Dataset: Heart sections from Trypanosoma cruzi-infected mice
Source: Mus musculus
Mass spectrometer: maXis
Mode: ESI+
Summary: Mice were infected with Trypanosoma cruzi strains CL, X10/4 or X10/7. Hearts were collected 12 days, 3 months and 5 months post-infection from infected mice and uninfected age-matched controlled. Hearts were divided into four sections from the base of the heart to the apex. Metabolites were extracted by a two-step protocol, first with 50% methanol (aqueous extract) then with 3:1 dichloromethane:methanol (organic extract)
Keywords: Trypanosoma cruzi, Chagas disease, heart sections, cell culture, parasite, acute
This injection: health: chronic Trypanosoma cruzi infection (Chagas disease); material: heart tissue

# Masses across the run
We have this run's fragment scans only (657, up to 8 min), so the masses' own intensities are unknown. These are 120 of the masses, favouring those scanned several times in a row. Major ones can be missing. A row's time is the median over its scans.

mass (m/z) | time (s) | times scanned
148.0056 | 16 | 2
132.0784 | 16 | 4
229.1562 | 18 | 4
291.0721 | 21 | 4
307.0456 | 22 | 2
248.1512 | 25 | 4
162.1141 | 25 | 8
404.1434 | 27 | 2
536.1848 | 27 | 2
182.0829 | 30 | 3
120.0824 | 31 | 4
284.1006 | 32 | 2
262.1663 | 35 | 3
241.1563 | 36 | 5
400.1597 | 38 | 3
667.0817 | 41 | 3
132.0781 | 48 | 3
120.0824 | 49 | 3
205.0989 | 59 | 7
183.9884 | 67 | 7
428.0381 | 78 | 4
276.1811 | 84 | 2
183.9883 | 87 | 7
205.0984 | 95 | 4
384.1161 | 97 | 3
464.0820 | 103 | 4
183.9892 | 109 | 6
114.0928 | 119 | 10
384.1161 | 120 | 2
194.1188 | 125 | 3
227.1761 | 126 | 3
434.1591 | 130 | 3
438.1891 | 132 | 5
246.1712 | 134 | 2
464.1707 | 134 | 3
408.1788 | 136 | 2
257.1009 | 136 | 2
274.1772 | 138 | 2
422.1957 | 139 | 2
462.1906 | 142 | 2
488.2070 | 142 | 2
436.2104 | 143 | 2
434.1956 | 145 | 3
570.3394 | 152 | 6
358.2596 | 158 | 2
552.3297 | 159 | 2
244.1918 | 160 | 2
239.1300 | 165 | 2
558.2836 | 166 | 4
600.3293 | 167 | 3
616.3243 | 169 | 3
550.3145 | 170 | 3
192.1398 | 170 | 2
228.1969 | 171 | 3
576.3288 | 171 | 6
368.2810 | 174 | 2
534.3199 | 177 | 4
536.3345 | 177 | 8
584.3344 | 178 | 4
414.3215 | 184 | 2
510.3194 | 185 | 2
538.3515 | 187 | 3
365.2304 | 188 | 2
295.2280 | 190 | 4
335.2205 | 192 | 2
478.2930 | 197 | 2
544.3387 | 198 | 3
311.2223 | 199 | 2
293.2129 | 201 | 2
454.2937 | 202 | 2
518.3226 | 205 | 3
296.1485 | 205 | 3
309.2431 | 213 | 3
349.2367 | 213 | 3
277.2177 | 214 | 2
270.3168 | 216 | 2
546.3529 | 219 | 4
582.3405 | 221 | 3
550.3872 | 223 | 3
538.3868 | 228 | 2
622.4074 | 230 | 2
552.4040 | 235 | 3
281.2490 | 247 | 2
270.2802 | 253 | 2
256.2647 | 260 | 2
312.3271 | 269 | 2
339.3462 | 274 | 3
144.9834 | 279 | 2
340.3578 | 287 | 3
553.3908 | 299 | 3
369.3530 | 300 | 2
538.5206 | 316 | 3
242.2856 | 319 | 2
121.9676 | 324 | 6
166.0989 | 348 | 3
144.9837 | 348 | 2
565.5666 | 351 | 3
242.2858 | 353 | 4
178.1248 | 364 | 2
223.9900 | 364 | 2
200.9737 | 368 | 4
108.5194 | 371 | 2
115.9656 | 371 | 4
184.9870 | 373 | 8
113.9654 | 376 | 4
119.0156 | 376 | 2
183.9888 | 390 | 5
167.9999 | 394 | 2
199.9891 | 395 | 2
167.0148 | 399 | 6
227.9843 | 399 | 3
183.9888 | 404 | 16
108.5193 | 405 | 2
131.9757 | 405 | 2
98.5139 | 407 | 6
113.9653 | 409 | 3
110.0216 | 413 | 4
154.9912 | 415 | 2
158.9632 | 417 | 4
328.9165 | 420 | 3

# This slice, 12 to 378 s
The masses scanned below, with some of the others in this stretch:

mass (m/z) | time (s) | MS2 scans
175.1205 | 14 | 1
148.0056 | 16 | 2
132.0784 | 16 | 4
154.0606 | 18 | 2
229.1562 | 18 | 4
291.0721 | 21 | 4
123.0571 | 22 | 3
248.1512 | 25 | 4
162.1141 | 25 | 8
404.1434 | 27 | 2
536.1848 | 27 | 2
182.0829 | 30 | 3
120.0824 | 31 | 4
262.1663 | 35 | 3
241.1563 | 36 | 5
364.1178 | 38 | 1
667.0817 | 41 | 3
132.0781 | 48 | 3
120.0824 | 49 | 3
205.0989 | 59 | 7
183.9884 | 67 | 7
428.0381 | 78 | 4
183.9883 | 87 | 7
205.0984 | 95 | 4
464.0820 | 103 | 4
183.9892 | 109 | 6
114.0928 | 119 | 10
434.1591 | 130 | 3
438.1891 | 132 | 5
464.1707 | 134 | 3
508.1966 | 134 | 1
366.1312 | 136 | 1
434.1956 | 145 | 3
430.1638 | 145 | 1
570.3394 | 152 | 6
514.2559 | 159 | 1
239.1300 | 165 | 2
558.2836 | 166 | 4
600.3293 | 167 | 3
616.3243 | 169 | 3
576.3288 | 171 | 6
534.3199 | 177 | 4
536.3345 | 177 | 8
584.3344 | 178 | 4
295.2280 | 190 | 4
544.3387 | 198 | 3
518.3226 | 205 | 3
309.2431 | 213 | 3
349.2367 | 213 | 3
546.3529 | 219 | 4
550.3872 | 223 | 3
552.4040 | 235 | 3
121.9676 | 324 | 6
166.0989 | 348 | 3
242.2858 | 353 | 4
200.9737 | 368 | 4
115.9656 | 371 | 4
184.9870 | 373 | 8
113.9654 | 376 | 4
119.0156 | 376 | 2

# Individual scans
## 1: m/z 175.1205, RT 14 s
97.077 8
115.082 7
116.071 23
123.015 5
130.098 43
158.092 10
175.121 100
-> Likely Arginine, NC(N)=NCCCC(N)C(=O)O (C6H14N4O2, [M+H]+).
Peak formulas, by exact mass: 175.121 precursor; 130.098 C5H12N3O+ (CH3NO lost); 97.077 C5H9N2+ (CH6N2O2 lost)
Structure candidates for C6H14N4O2 [M+H]+, most likely first: Arginine, NC(N)=NCCCC(N)C(=O)O, p=87%; none of these, p=13%

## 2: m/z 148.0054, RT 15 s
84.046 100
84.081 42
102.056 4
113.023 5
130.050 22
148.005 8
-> Likely Homocysteic acid, NC(CCS(=O)(=O)O)C(=O)O (C4H9NO5S, [M+H-2H2O]+).
Peak formulas, by exact mass: 84.046 C4H6NO+ (O2S lost)
Structure candidates for C4H9NO5S [M+H-2H2O]+, most likely first: Homocysteic acid, NC(CCS(=O)(=O)O)C(=O)O, p=88%; none of these, p=12%

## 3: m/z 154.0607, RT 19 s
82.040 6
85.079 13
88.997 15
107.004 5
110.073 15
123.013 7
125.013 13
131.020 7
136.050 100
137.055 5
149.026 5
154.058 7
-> Likely formula C6H7N3O2 ([M+H]+, ion C6H8N3O2+). This scan alone may not settle the call.
Peak formulas, by exact mass: 136.050 C6H6N3O+ (H2O lost); 110.073 C5H8N3+ (CO2 lost); 82.040 C3H4N3+ (C3H4O2 lost)

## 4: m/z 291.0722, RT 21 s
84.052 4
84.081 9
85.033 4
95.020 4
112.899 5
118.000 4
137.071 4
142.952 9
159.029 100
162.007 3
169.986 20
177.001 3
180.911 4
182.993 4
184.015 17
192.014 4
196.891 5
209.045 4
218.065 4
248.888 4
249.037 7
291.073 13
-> Tentatively Inosine, O=c1nc[nH]c2c1ncn2C1OC(CO)C(O)C1O (C10H12N4O5, [M+Na]+). Class: Purine nucleosides. This scan alone may not settle the call.
Peak formulas, by exact mass: 291.073 precursor; 169.986 C4N3O5+; 84.081 C5H10N+
Structure candidates for C10H12N4O5 [M+Na]+, most likely first: Inosine, O=c1nc[nH]c2c1ncn2C1OC(CO)C(O)C1O, p=69%; Allopurinol riboside, OCC1OC(n2ncc3c(O)ncnc32)C(O)C1O, p=4%; none of these, p=27%

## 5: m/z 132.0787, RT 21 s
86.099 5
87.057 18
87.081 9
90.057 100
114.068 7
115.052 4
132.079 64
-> Losses from the precursor: CH3NO to 87.057. Fragments with one fitting formula: 90.057 C3H8NO2+, 87.057 C3H7N2O+. No confident formula. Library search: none.

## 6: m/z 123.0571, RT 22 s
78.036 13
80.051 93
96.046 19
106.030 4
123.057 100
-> Losses from the precursor: HCN to 96.046, HNCO to 80.051, CH3NO to 78.036. Fragments with one fitting formula: 80.051 C5H6N+. No confident formula. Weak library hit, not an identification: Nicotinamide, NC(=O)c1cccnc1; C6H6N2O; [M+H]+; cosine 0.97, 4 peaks.

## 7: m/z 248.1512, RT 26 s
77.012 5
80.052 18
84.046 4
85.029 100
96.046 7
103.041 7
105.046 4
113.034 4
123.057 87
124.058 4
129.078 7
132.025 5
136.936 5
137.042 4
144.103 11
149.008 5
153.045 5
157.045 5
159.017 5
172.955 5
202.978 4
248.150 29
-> Probably CAR 4:0;O, C11H21NO5, as [M+H]+.
Peak formulas, by exact mass: 248.150 precursor; 144.103 C7H14NO2+; 103.041 C4H7O3+; 96.046 C5H6NO+; 85.029 C4H5O2+; 80.052 C5H6N+

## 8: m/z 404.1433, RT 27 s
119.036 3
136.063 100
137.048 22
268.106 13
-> Candidate ion formulas, none certain: C13H26NO13+, score 0.17. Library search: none.

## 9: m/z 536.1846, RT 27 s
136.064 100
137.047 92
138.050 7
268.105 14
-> Candidate ion formulas, none certain: C17H35N3O14P+, score 0.11. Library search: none.

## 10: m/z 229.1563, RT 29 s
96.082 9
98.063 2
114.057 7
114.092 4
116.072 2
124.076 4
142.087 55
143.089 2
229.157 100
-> Tentatively Tmap, CC(C(=O)N1CCCC1C(=O)[O-])[N+](C)(C)C (C11H21N2O3, [M]+).
Peak formulas, by exact mass: 229.157 precursor; 142.087 C7H12NO2+ (C4H9NO lost); 124.076 C7H10NO+; 114.092 C6H12NO+; 114.057 C5H8NO2+; 96.082 C6H10N+
Structure candidates, most likely first: Tmap, CC(C(=O)N1CCCC1C(=O)[O-])[N+](C)(C)C as [M]+, p=69%; C[N+](C)(C)CCC(=O)N1CCCC1C(=O)O as [M]+ (in silico), p=3%; none of these, p=28%

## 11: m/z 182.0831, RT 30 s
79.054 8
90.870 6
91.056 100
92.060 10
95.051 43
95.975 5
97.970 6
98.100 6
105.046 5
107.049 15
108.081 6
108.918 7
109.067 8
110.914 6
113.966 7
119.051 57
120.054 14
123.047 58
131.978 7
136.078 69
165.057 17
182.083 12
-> Likely Tyrosine, NC(Cc1ccc(O)cc1)C(=O)O (C9H11NO3, [M+H]+). Class: Carboxylic acids and derivatives.
Peak formulas, by exact mass: 182.083 precursor; 165.057 C9H9O3+ (NH3 lost); 136.078 C8H10NO+ tyrosine immonium; 119.051 C8H7O+ (CH5NO2 lost); 109.067 C7H9O+ (piece *Cc1ccc(O)cc1); 108.081 C7H10N+ (C2H2O3 lost); 107.049 C7H7O+ hydroxybenzyl; 95.051 C6H7O+ (piece *c1ccc(O)cc1); 91.056 C7H7+ benzyl/tropylium; 79.054 C6H7+
Structure candidates for C9H11NO3 [M+H]+, most likely first: Tyrosine, NC(Cc1ccc(O)cc1)C(=O)O, p=87%; none of these, p=13%

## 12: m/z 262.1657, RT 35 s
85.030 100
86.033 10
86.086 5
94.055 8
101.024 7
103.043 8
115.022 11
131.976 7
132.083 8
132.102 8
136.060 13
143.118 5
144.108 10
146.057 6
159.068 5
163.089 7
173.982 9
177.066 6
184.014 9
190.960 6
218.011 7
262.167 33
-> Best ion formula, uncertain: C12H24NO5+.
Peak formulas, by exact mass: 262.167 precursor; 159.068 C7H11O4+; 132.102 C6H14NO2+; 132.083 C9H10N+; 101.024 C4H5O3+; 85.030 C4H5O2+

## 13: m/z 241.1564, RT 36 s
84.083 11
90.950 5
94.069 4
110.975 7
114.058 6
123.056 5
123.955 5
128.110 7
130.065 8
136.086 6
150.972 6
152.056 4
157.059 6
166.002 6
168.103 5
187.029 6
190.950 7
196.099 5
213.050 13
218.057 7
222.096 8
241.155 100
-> Best ion formula, uncertain: C12H21N2O3+. This scan alone may not settle the call.

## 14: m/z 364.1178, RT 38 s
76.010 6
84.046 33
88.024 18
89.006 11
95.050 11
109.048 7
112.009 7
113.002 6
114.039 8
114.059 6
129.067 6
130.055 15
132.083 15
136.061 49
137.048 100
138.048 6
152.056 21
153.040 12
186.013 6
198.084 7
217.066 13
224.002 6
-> Fragments with one fitting formula: 84.046 C4H6NO+. Candidate ion formulas, none certain: C13H22N3O7S+, score 0.13. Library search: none.

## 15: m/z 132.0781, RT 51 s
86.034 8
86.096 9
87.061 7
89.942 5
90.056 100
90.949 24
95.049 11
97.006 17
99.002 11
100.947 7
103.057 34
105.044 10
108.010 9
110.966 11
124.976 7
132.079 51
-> Tentatively Creatine, CN(CC(=O)O)C(=N)N (C4H9N3O2, [M+H]+). This scan alone may not settle the call.
Peak formulas, by exact mass: 132.079 precursor; 90.056 C3H8NO2+ (CH2N2 lost)
Structure candidates for C4H9N3O2 [M+H]+, most likely first: Creatine, CN(CC(=O)O)C(=N)N, p=62%; 2-carbamimidamidopropanoic acid, CC(NC(=N)N)C(=O)O, p=4%; 2-[[(E)-aminomethylideneamino]-methylamino]acetic acid, CN(CC(=O)O)N=CN, p=3%; none of these, p=31%

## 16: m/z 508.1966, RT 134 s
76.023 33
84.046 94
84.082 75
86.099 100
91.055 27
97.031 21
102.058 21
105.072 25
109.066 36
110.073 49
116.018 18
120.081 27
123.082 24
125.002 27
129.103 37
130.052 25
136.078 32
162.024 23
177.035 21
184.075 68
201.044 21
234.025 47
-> Fragments with one fitting formula: 102.058 C4H8NO2+, 97.031 C5H5O2+, 86.099 C5H12N+, 84.082 C5H10N+, 84.046 C4H6NO+. Candidate ion formulas, none certain: C20H34N3O10S+, score 0.24. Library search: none.

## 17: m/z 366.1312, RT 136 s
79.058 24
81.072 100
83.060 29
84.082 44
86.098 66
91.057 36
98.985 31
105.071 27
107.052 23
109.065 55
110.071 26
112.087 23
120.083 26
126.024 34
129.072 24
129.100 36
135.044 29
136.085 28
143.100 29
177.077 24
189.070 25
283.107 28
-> Fragments with one fitting formula: 86.098 C5H12N+, 84.082 C5H10N+, 81.072 C6H9+. No confident formula. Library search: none.

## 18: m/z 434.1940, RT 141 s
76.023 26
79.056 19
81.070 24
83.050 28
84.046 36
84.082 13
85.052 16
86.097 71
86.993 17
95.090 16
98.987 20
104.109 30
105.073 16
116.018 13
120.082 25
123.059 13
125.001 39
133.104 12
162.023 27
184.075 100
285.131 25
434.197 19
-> Fragments with one fitting formula: 104.109 C5H14NO+, 86.097 C5H12N+, 84.082 C5H10N+, 84.046 C4H6NO+, 79.056 C6H7+. No confident formula. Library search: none.

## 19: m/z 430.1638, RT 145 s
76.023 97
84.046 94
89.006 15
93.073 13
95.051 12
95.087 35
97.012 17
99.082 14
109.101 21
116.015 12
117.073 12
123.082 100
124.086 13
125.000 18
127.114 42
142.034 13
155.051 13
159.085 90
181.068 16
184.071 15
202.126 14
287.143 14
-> Best ion formula, uncertain: C18H28N3O7S+. This ion alone may not settle the call.
Peak formulas, by exact mass: 202.126 C13H16NO+; 159.085 C8H15OS+; 142.034 C6H8NOS+; 127.114 C8H15O+; 125.000 C4HN2O3+; 123.082 C8H11O+; 109.101 C8H13+; 99.082 C6H11O+; 97.012 C5H5S+; 95.087 C7H11+; 95.051 C6H7O+; 93.073 C7H9+; 89.006 C3H5OS+; 84.046 C4H6NO+; 76.023 C2H6NS+

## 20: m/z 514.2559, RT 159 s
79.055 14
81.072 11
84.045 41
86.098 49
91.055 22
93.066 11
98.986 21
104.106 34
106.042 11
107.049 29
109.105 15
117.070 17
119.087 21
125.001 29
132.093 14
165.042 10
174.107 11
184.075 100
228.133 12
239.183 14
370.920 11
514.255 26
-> Fragments with one fitting formula: 104.106 C5H14NO+, 86.098 C5H12N+, 81.072 C6H9+. No confident formula. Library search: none.

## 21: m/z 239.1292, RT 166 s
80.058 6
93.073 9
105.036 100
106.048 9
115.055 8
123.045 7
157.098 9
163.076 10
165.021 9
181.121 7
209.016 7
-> Likely formula C13H18O4 ([M+H]+, ion C13H19O4+). This scan alone may not settle the call.
Peak formulas, by exact mass: 163.076 C10H11O2+ (C3H8O2 lost); 123.045 C7H7O2+; 115.055 C9H7+; 105.036 C7H5O+; 93.073 C7H9+
Structure candidates for C13H18O4 [M+H]+, most likely first: 1-(2-hydroxypropoxy)propan-2-yl benzoate, CC(O)COCC(C)OC(=O)c1ccccc1, p=10%; 3-(3-hydroxypropoxy)propyl benzoate, O=C(OCCCOCCCO)c1ccccc1, p=8%; 2-(2-hydroxypropoxy)propyl benzoate, CC(O)COC(C)COC(=O)c1ccccc1, p=6%; 1-(1-hydroxypropan-2-yloxy)propan-2-yl benzoate, CC(CO)OCC(C)OC(=O)c1ccccc1, p=4%; 2-(1-hydroxypropan-2-yloxy)propyl benzoate, CC(CO)OC(C)COC(=O)c1ccccc1, p=3%; none of these, p=69%

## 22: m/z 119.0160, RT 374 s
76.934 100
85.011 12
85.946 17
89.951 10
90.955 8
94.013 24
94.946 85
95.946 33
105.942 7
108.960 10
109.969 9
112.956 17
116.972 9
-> Reads as inorganic or metal-containing ion.

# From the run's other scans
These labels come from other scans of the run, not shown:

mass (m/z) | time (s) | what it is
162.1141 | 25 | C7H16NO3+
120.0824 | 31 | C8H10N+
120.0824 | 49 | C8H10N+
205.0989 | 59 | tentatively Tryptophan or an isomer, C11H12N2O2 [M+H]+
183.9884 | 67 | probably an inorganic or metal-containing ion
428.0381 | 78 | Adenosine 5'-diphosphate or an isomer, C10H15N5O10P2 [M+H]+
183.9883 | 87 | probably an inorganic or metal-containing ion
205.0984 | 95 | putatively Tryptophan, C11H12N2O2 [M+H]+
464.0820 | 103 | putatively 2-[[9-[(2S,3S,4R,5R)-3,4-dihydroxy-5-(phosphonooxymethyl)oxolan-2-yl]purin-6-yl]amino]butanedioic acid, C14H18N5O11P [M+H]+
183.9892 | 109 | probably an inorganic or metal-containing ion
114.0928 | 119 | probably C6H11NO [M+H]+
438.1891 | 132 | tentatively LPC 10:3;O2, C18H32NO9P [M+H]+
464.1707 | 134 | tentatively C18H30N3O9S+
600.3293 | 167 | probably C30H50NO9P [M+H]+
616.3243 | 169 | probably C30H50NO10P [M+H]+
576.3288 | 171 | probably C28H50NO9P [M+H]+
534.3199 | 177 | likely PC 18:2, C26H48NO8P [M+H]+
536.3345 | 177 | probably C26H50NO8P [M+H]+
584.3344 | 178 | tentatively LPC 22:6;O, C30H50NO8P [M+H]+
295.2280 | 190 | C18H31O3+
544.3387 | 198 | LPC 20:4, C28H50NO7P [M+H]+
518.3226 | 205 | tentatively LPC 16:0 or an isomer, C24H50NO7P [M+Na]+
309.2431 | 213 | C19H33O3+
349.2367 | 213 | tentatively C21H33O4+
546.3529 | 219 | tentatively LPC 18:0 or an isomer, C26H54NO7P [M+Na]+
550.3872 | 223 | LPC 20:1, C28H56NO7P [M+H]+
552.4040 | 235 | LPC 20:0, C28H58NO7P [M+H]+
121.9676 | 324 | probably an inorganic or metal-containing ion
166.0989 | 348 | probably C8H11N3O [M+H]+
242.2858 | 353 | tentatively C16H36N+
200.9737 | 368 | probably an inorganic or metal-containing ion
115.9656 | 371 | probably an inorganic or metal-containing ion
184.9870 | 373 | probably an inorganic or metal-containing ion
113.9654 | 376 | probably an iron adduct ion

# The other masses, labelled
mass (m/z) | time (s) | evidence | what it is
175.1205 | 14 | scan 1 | likely Arginine, C6H14N4O2 [M+H]+
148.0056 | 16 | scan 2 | likely Homocysteic acid, C4H9NO5S [M+H-2H2O]+
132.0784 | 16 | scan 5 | unassigned
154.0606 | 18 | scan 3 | probably C6H7N3O2 [M+H]+
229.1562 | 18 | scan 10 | tentatively Tmap, C11H21N2O3 [M]+
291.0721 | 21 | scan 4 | tentatively Inosine, C10H12N4O5 [M+Na]+
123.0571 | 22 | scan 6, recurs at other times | unassigned (perhaps background, or a peak's tail)
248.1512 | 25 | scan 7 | likely CAR 4:0;O, C11H21NO5 [M+H]+
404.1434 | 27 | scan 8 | unassigned
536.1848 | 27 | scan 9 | unassigned
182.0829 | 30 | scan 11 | likely Tyrosine, C9H11NO3 [M+H]+
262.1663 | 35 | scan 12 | tentatively C12H24NO5+
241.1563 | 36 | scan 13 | tentatively C12H21N2O3+
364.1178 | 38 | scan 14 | unassigned
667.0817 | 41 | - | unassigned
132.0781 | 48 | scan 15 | tentatively Creatine, C4H9N3O2 [M+H]+
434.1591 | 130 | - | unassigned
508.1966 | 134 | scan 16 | unassigned
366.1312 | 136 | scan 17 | unassigned
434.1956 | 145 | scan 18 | unassigned
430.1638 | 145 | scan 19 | tentatively C18H28N3O7S+
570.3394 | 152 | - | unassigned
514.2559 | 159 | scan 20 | unassigned
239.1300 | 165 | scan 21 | probably C13H18O4 [M+H]+
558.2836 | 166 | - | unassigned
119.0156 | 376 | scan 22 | probably an inorganic or metal-containing ion